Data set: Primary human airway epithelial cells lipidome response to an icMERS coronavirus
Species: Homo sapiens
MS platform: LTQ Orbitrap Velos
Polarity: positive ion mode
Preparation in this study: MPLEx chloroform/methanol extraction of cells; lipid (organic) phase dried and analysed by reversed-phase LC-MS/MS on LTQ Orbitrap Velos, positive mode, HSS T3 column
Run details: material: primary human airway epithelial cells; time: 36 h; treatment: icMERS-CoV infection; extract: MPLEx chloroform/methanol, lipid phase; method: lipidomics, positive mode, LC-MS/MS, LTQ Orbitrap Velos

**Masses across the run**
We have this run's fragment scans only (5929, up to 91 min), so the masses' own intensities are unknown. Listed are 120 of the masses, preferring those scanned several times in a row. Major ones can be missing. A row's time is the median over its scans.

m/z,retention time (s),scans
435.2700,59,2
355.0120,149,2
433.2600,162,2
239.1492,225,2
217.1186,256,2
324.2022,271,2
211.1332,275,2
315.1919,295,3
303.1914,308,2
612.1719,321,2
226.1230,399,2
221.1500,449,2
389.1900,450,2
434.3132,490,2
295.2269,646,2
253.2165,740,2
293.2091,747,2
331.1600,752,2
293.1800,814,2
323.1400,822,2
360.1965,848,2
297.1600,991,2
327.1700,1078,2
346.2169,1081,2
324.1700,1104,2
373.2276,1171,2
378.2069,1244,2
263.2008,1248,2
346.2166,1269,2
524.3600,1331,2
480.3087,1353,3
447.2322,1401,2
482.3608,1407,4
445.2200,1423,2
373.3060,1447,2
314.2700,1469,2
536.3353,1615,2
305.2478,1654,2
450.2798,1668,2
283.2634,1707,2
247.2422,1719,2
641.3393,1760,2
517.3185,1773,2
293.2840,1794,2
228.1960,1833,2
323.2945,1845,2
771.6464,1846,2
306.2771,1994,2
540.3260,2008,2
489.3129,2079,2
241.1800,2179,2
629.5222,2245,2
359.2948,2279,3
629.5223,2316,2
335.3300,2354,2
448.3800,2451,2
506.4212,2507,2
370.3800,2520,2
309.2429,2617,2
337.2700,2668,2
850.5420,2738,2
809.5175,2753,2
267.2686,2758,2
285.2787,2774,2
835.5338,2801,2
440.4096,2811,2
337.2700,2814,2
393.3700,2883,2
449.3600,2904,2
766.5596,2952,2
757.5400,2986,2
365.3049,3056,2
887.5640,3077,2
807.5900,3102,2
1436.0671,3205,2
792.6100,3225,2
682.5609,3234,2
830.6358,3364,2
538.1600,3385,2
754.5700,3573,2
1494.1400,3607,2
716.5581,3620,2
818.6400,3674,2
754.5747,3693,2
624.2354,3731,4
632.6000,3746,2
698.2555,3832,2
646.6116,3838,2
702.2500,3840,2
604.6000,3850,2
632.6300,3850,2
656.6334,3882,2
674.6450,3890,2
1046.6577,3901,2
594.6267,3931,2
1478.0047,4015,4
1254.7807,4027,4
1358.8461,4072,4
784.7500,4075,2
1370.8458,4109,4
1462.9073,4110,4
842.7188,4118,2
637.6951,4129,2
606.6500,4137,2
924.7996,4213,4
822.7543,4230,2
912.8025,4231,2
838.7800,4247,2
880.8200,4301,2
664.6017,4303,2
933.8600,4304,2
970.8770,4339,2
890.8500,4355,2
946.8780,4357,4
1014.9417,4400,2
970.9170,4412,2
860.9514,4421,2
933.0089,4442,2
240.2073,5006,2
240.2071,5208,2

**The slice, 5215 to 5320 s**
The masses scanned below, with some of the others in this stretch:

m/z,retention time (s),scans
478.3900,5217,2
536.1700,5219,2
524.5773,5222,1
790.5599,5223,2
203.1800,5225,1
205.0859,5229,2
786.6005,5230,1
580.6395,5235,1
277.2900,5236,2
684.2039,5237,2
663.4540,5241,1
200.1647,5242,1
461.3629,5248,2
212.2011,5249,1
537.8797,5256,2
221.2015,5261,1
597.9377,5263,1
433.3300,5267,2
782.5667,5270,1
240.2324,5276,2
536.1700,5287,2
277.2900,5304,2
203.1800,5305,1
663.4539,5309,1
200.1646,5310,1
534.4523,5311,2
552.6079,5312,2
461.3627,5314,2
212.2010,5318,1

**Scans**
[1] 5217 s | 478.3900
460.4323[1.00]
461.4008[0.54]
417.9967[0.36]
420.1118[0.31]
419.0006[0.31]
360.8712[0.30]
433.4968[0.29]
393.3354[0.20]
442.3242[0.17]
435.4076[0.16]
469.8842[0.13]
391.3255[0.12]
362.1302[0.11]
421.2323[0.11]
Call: Best ion formula, uncertain: C29H52NO4+. Some main peaks are unassigned, so the spectrum may be mixed.

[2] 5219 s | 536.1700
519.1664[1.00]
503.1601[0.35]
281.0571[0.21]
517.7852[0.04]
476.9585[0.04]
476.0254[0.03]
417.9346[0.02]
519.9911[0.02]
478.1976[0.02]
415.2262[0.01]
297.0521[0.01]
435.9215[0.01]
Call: Likely siloxane background ion. A better scan would help confirm this.

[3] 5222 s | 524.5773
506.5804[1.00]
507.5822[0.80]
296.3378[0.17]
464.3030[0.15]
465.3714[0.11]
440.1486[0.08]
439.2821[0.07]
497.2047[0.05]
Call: Best ion formula, uncertain: C35H74NO+. A better scan would help confirm this.

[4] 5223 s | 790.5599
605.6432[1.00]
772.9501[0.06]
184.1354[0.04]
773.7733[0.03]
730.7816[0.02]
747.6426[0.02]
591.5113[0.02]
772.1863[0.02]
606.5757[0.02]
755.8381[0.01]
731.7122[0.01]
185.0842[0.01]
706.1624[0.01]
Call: Ion formula C42H81NO10P+; adduct and structure open. A better scan would help confirm this. Some main peaks are unassigned, so the spectrum may be mixed.

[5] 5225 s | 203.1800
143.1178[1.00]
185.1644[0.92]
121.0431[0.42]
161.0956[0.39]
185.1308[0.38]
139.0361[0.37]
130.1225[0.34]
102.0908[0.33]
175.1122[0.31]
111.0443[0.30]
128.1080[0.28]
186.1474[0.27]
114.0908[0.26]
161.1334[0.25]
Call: Neutral losses: C3H6 to 161.1334. By mass alone: 161.1334 C12H17+.

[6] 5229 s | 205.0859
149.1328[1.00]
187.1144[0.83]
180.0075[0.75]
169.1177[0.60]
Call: Best ion formula, uncertain: C12H13O3+.

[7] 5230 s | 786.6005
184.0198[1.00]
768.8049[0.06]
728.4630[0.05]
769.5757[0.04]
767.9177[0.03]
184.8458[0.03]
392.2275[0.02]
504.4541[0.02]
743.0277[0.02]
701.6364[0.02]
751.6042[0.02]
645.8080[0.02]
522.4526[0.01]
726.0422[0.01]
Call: Best ion formula, uncertain: C44H85NO8P+. A better scan would help confirm this.

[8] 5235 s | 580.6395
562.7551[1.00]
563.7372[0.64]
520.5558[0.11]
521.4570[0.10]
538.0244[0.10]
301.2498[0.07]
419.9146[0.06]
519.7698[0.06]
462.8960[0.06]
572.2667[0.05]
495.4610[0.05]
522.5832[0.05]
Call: Likely inorganic or metal-containing ion.

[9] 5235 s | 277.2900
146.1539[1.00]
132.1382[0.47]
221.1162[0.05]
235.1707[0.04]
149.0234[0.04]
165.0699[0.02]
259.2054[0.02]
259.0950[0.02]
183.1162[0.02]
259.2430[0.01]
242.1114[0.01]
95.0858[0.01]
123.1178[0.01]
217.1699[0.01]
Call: No confident match or formula.

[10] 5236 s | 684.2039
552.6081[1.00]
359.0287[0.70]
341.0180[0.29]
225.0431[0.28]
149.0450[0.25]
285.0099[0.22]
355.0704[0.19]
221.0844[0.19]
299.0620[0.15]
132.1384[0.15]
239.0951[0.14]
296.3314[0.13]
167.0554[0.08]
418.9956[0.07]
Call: Likely siloxane background ion.

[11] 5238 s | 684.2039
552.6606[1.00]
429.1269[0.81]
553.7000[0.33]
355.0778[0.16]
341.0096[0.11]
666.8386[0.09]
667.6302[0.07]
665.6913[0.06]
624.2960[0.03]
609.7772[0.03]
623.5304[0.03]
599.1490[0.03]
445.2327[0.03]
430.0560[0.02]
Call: Likely siloxane background ion. A better scan would help confirm this.

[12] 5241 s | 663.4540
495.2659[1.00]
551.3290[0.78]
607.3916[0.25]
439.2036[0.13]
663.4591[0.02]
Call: Likely Tris(2,4-di-tert-butylphenyl)phosphate, CC(C)(C)c1ccc(OP(=O)(Oc2ccc(C(C)(C)C)cc2C(C)(C)C)Oc2ccc(C(C)(C)C)cc2C(C)(C)C)c(C(C)(C)C)c1 (C42H63O4P, [M+H]+). Likely class: Organic phosphoric acids and derivatives.
Candidates for C42H63O4P [M+H]+, with the chance of each:
  0.80 Tris(2,4-di-tert-butylphenyl)phosphate, CC(C)(C)c1ccc(OP(=O)(Oc2ccc(C(C)(C)C)cc2C(C)(C)C)Oc2ccc(C(C)(C)C)cc2C(C)(C)C)c(C(C)(C)C)c1
  0.04 tris(3,5-ditert-butylphenyl) phosphate, CC(C)(C)c1cc(OP(=O)(Oc2cc(C(C)(C)C)cc(C(C)(C)C)c2)Oc2cc(C(C)(C)C)cc(C(C)(C)C)c2)cc(C(C)(C)C)c1
  0.16 other
Peaks:
  663.4591 C42H64O4P+ (precursor)
  607.3916 C38H56O4P+ loss of C4H8
  551.3290 C34H48O4P+
  495.2659 C30H40O4P+
  439.2036 C26H32O4P+

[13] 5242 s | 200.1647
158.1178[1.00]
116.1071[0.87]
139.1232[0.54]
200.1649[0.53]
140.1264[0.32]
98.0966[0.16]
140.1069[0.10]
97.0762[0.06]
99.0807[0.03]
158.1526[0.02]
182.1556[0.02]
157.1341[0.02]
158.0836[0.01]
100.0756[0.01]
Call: Likely formula C11H21NO2 ([M+H]+, ion C11H22NO2+).
Peaks:
  200.1649 C11H22NO2+ (precursor)
  158.1178 C8H16NO2+ loss of C3H6
  140.1069 C8H14NO+ loss of C3H8O
  116.1071 C6H14NO+ loss of C5H8O
  98.0966 C6H12N+

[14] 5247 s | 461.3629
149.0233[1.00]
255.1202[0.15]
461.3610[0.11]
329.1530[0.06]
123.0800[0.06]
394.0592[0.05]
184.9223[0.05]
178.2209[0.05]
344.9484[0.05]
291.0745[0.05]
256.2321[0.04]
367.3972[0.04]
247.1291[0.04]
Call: Best ion formula, uncertain: C29H49O4+. This spectrum alone may not be enough to confirm it.
Peaks:
  461.3610 C29H49O4+ (precursor)
  149.0233 C8H5O3+
  123.0800 C8H11O+

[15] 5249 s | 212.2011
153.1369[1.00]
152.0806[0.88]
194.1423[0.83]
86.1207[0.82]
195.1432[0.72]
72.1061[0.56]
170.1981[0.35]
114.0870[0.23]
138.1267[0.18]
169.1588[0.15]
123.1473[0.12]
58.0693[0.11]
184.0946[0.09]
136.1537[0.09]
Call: Best ion formula, uncertain: C13H26NO+. A better scan would help confirm this. Some main peaks are unassigned, so the spectrum may be mixed.

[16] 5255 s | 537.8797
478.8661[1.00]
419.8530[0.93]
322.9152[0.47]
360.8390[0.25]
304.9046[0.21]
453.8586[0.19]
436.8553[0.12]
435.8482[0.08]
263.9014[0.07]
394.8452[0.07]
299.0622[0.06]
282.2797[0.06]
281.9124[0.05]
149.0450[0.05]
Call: Likely inorganic or metal-containing ion.

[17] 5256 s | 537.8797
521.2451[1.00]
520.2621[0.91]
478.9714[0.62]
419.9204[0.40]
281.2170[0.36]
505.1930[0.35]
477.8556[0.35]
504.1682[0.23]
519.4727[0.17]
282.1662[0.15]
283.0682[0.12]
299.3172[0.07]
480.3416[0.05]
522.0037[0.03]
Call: Likely inorganic or metal-containing ion. A better scan would help confirm this.

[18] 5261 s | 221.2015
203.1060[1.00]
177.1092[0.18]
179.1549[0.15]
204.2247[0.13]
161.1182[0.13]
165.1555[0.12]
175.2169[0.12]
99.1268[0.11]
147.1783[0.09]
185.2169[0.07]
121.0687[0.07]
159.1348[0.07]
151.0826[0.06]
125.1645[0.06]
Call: Neutral losses: C3H6 to 179.1549.

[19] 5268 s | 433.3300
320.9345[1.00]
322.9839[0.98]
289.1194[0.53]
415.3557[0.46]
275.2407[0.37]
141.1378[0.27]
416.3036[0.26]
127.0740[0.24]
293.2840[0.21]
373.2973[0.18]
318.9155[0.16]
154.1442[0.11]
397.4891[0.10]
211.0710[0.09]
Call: Neutral losses: NH3 to 416.3036. By mass alone: 141.1378 C8H17N2+.

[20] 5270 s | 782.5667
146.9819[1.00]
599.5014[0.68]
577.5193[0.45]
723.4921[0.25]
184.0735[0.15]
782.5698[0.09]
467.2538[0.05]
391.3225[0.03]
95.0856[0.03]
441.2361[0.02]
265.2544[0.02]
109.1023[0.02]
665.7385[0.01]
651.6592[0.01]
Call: Lipid PC 34:1 (C42H82NO8P, [M+Na]+); chains and positions are not fixed.
Peaks:
  782.5698 C42H82NNaO8P+ (precursor)
  723.4921 C39H73NaO8P+ loss of C3H9N
  467.2538 C23H41NaO6P+
  146.9819 C2H5NaO4P+

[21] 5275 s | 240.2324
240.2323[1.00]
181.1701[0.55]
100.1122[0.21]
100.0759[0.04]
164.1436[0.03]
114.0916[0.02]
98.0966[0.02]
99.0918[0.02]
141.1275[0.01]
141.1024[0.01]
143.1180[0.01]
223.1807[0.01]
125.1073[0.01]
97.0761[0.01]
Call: Best ion formula, uncertain: C15H30NO+.

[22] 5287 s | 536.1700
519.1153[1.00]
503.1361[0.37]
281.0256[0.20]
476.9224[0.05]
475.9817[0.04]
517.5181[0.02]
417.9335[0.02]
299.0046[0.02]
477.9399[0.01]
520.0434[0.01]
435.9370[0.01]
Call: Likely siloxane background ion. A better scan would help confirm this.

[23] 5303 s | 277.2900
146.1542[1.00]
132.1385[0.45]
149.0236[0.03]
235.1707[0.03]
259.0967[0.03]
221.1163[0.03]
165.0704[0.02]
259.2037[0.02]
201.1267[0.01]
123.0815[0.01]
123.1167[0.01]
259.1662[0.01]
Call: Unknown.

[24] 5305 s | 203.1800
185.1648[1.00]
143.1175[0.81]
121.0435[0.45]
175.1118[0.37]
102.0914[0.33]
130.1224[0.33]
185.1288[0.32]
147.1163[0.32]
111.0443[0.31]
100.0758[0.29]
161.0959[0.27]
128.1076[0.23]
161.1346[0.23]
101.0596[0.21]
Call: By mass alone: 147.1163 C11H15+.

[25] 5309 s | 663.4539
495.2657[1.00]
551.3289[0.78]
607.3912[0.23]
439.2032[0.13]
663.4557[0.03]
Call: Likely Tris(2,4-di-tert-butylphenyl)phosphate, CC(C)(C)c1ccc(OP(=O)(Oc2ccc(C(C)(C)C)cc2C(C)(C)C)Oc2ccc(C(C)(C)C)cc2C(C)(C)C)c(C(C)(C)C)c1 (C42H63O4P, [M+H]+). Likely class: Organic phosphoric acids and derivatives.
Candidates for C42H63O4P [M+H]+, with the chance of each:
  0.80 Tris(2,4-di-tert-butylphenyl)phosphate, CC(C)(C)c1ccc(OP(=O)(Oc2ccc(C(C)(C)C)cc2C(C)(C)C)Oc2ccc(C(C)(C)C)cc2C(C)(C)C)c(C(C)(C)C)c1
  0.04 tris(3,5-ditert-butylphenyl) phosphate, CC(C)(C)c1cc(OP(=O)(Oc2cc(C(C)(C)C)cc(C(C)(C)C)c2)Oc2cc(C(C)(C)C)cc(C(C)(C)C)c2)cc(C(C)(C)C)c1
  0.16 other
Peaks:
  663.4557 C42H64O4P+ (precursor)
  607.3912 C38H56O4P+ loss of C4H8
  551.3289 C34H48O4P+
  495.2657 C30H40O4P+
  439.2032 C26H32O4P+

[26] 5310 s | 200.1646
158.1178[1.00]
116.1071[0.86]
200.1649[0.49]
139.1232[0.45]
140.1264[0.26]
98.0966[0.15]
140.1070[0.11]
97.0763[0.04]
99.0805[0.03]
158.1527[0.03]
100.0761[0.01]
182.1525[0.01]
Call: Likely formula C11H21NO2 ([M+H]+, ion C11H22NO2+).
Peaks:
  200.1649 C11H22NO2+ (precursor)
  158.1178 C8H16NO2+ loss of C3H6
  140.1070 C8H14NO+ loss of C3H8O
  116.1071 C6H14NO+ loss of C5H8O
  98.0966 C6H12N+

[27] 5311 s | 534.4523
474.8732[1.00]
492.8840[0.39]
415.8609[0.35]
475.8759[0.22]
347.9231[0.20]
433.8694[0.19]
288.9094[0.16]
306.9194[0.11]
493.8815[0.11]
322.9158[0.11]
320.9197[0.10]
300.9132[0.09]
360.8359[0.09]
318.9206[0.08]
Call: Best ion formula, uncertain: C33H60NO4+. A better scan would help confirm this.

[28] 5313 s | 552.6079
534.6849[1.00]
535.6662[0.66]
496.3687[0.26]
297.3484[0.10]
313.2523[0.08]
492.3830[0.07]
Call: Likely inorganic or metal-containing ion.

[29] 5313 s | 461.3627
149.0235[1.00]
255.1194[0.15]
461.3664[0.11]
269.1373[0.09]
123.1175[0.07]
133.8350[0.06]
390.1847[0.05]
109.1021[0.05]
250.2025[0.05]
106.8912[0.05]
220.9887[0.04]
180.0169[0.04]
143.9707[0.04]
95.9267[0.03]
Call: Likely formula C29H48O4 ([M+H]+, ion C29H49O4+). Likely class: Benzene and substituted derivatives. A better scan would help confirm this.
Candidates for C29H48O4 [M+H]+, with the chance of each:
  0.19 1-O-decyl 2-O-undecyl benzene-1,2-dicarboxylate, CCCCCCCCCCCOC(=O)c1ccccc1C(=O)OCCCCCCCCCC
  0.09 2-henicosoxycarbonylbenzoic acid, CCCCCCCCCCCCCCCCCCCCCOC(=O)c1ccccc1C(=O)O
  0.72 other
Peaks:
  461.3664 C29H49O4+ (precursor)
  149.0235 C8H5O3+
  123.1175 C9H15+
  109.1021 C8H13+

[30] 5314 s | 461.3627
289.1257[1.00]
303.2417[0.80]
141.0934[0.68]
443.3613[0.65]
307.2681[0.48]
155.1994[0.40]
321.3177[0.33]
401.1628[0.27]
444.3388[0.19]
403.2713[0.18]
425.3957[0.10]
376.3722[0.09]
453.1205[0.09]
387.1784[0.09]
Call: Best ion formula, uncertain: C29H49O4+. A better scan would help confirm this. Some main peaks are unassigned, so the spectrum may be mixed.

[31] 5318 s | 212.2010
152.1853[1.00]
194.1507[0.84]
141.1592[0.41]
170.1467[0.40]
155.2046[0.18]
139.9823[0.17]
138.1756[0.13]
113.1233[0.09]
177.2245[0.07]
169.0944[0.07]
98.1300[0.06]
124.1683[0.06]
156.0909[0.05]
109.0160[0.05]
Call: Best ion formula, uncertain: C13H26NO+. Some main peaks are unassigned, so the spectrum may be mixed.

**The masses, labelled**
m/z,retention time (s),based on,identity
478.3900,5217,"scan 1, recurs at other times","tentatively C29H52NO4+ (the spectrum may be mixed) (perhaps background, or a peak's tail)"
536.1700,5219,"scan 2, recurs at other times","probably a siloxane background ion (perhaps background, or a peak's tail)"
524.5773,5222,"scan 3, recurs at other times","tentatively C35H74NO+ (perhaps background, or a peak's tail)"
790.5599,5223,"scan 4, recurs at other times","probably C42H81NO10P+ (the spectrum may be mixed) (perhaps background, or a peak's tail)"
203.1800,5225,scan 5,unlabelled
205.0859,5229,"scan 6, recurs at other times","tentatively C12H13O3+ (perhaps background, or a peak's tail)"
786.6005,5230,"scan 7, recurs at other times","tentatively C44H85NO8P+ (perhaps background, or a peak's tail)"
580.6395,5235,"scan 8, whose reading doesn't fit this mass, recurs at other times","unlabelled (perhaps background, or a peak's tail)"
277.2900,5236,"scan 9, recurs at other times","unlabelled (perhaps background, or a peak's tail)"
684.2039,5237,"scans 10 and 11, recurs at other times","probably a siloxane background ion (perhaps background, or a peak's tail)"
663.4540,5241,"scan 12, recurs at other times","likely Tris(2,4-di-tert-butylphenyl)phosphate, C42H63O4P [M+H]+, usually a lab contaminant (perhaps background, or a peak's tail)"
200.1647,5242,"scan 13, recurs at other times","probably C11H21NO2 [M+H]+ (perhaps background, or a peak's tail)"
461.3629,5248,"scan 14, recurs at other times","tentatively C29H49O4+ (perhaps background, or a peak's tail)"
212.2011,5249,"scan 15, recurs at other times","tentatively C13H26NO+ (the spectrum may be mixed) (perhaps background, or a peak's tail)"
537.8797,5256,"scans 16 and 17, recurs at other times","probably an inorganic or metal-containing ion (perhaps background, or a peak's tail)"
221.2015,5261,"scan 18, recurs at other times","unlabelled (perhaps background, or a peak's tail)"
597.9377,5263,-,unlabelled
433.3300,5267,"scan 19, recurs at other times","unlabelled (perhaps background, or a peak's tail)"
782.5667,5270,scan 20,"PC 34:1, C42H82NO8P [M+Na]+"
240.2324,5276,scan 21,tentatively C15H30NO+
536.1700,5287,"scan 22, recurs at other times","probably a siloxane background ion (perhaps background, or a peak's tail)"
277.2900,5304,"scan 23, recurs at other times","unlabelled (perhaps background, or a peak's tail)"
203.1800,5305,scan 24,unlabelled
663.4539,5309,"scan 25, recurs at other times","likely Tris(2,4-di-tert-butylphenyl)phosphate, C42H63O4P [M+H]+, usually a lab contaminant (perhaps background, or a peak's tail)"
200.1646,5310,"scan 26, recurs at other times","probably C11H21NO2 [M+H]+ (perhaps background, or a peak's tail)"
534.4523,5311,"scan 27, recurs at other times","tentatively C33H60NO4+ (perhaps background, or a peak's tail)"
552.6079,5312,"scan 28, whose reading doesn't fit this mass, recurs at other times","unlabelled (perhaps background, or a peak's tail)"
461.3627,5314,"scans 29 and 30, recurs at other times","probably C29H48O4 [M+H]+ (perhaps background, or a peak's tail)"
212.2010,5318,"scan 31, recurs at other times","tentatively C13H26NO+ (the spectrum may be mixed) (perhaps background, or a peak's tail)"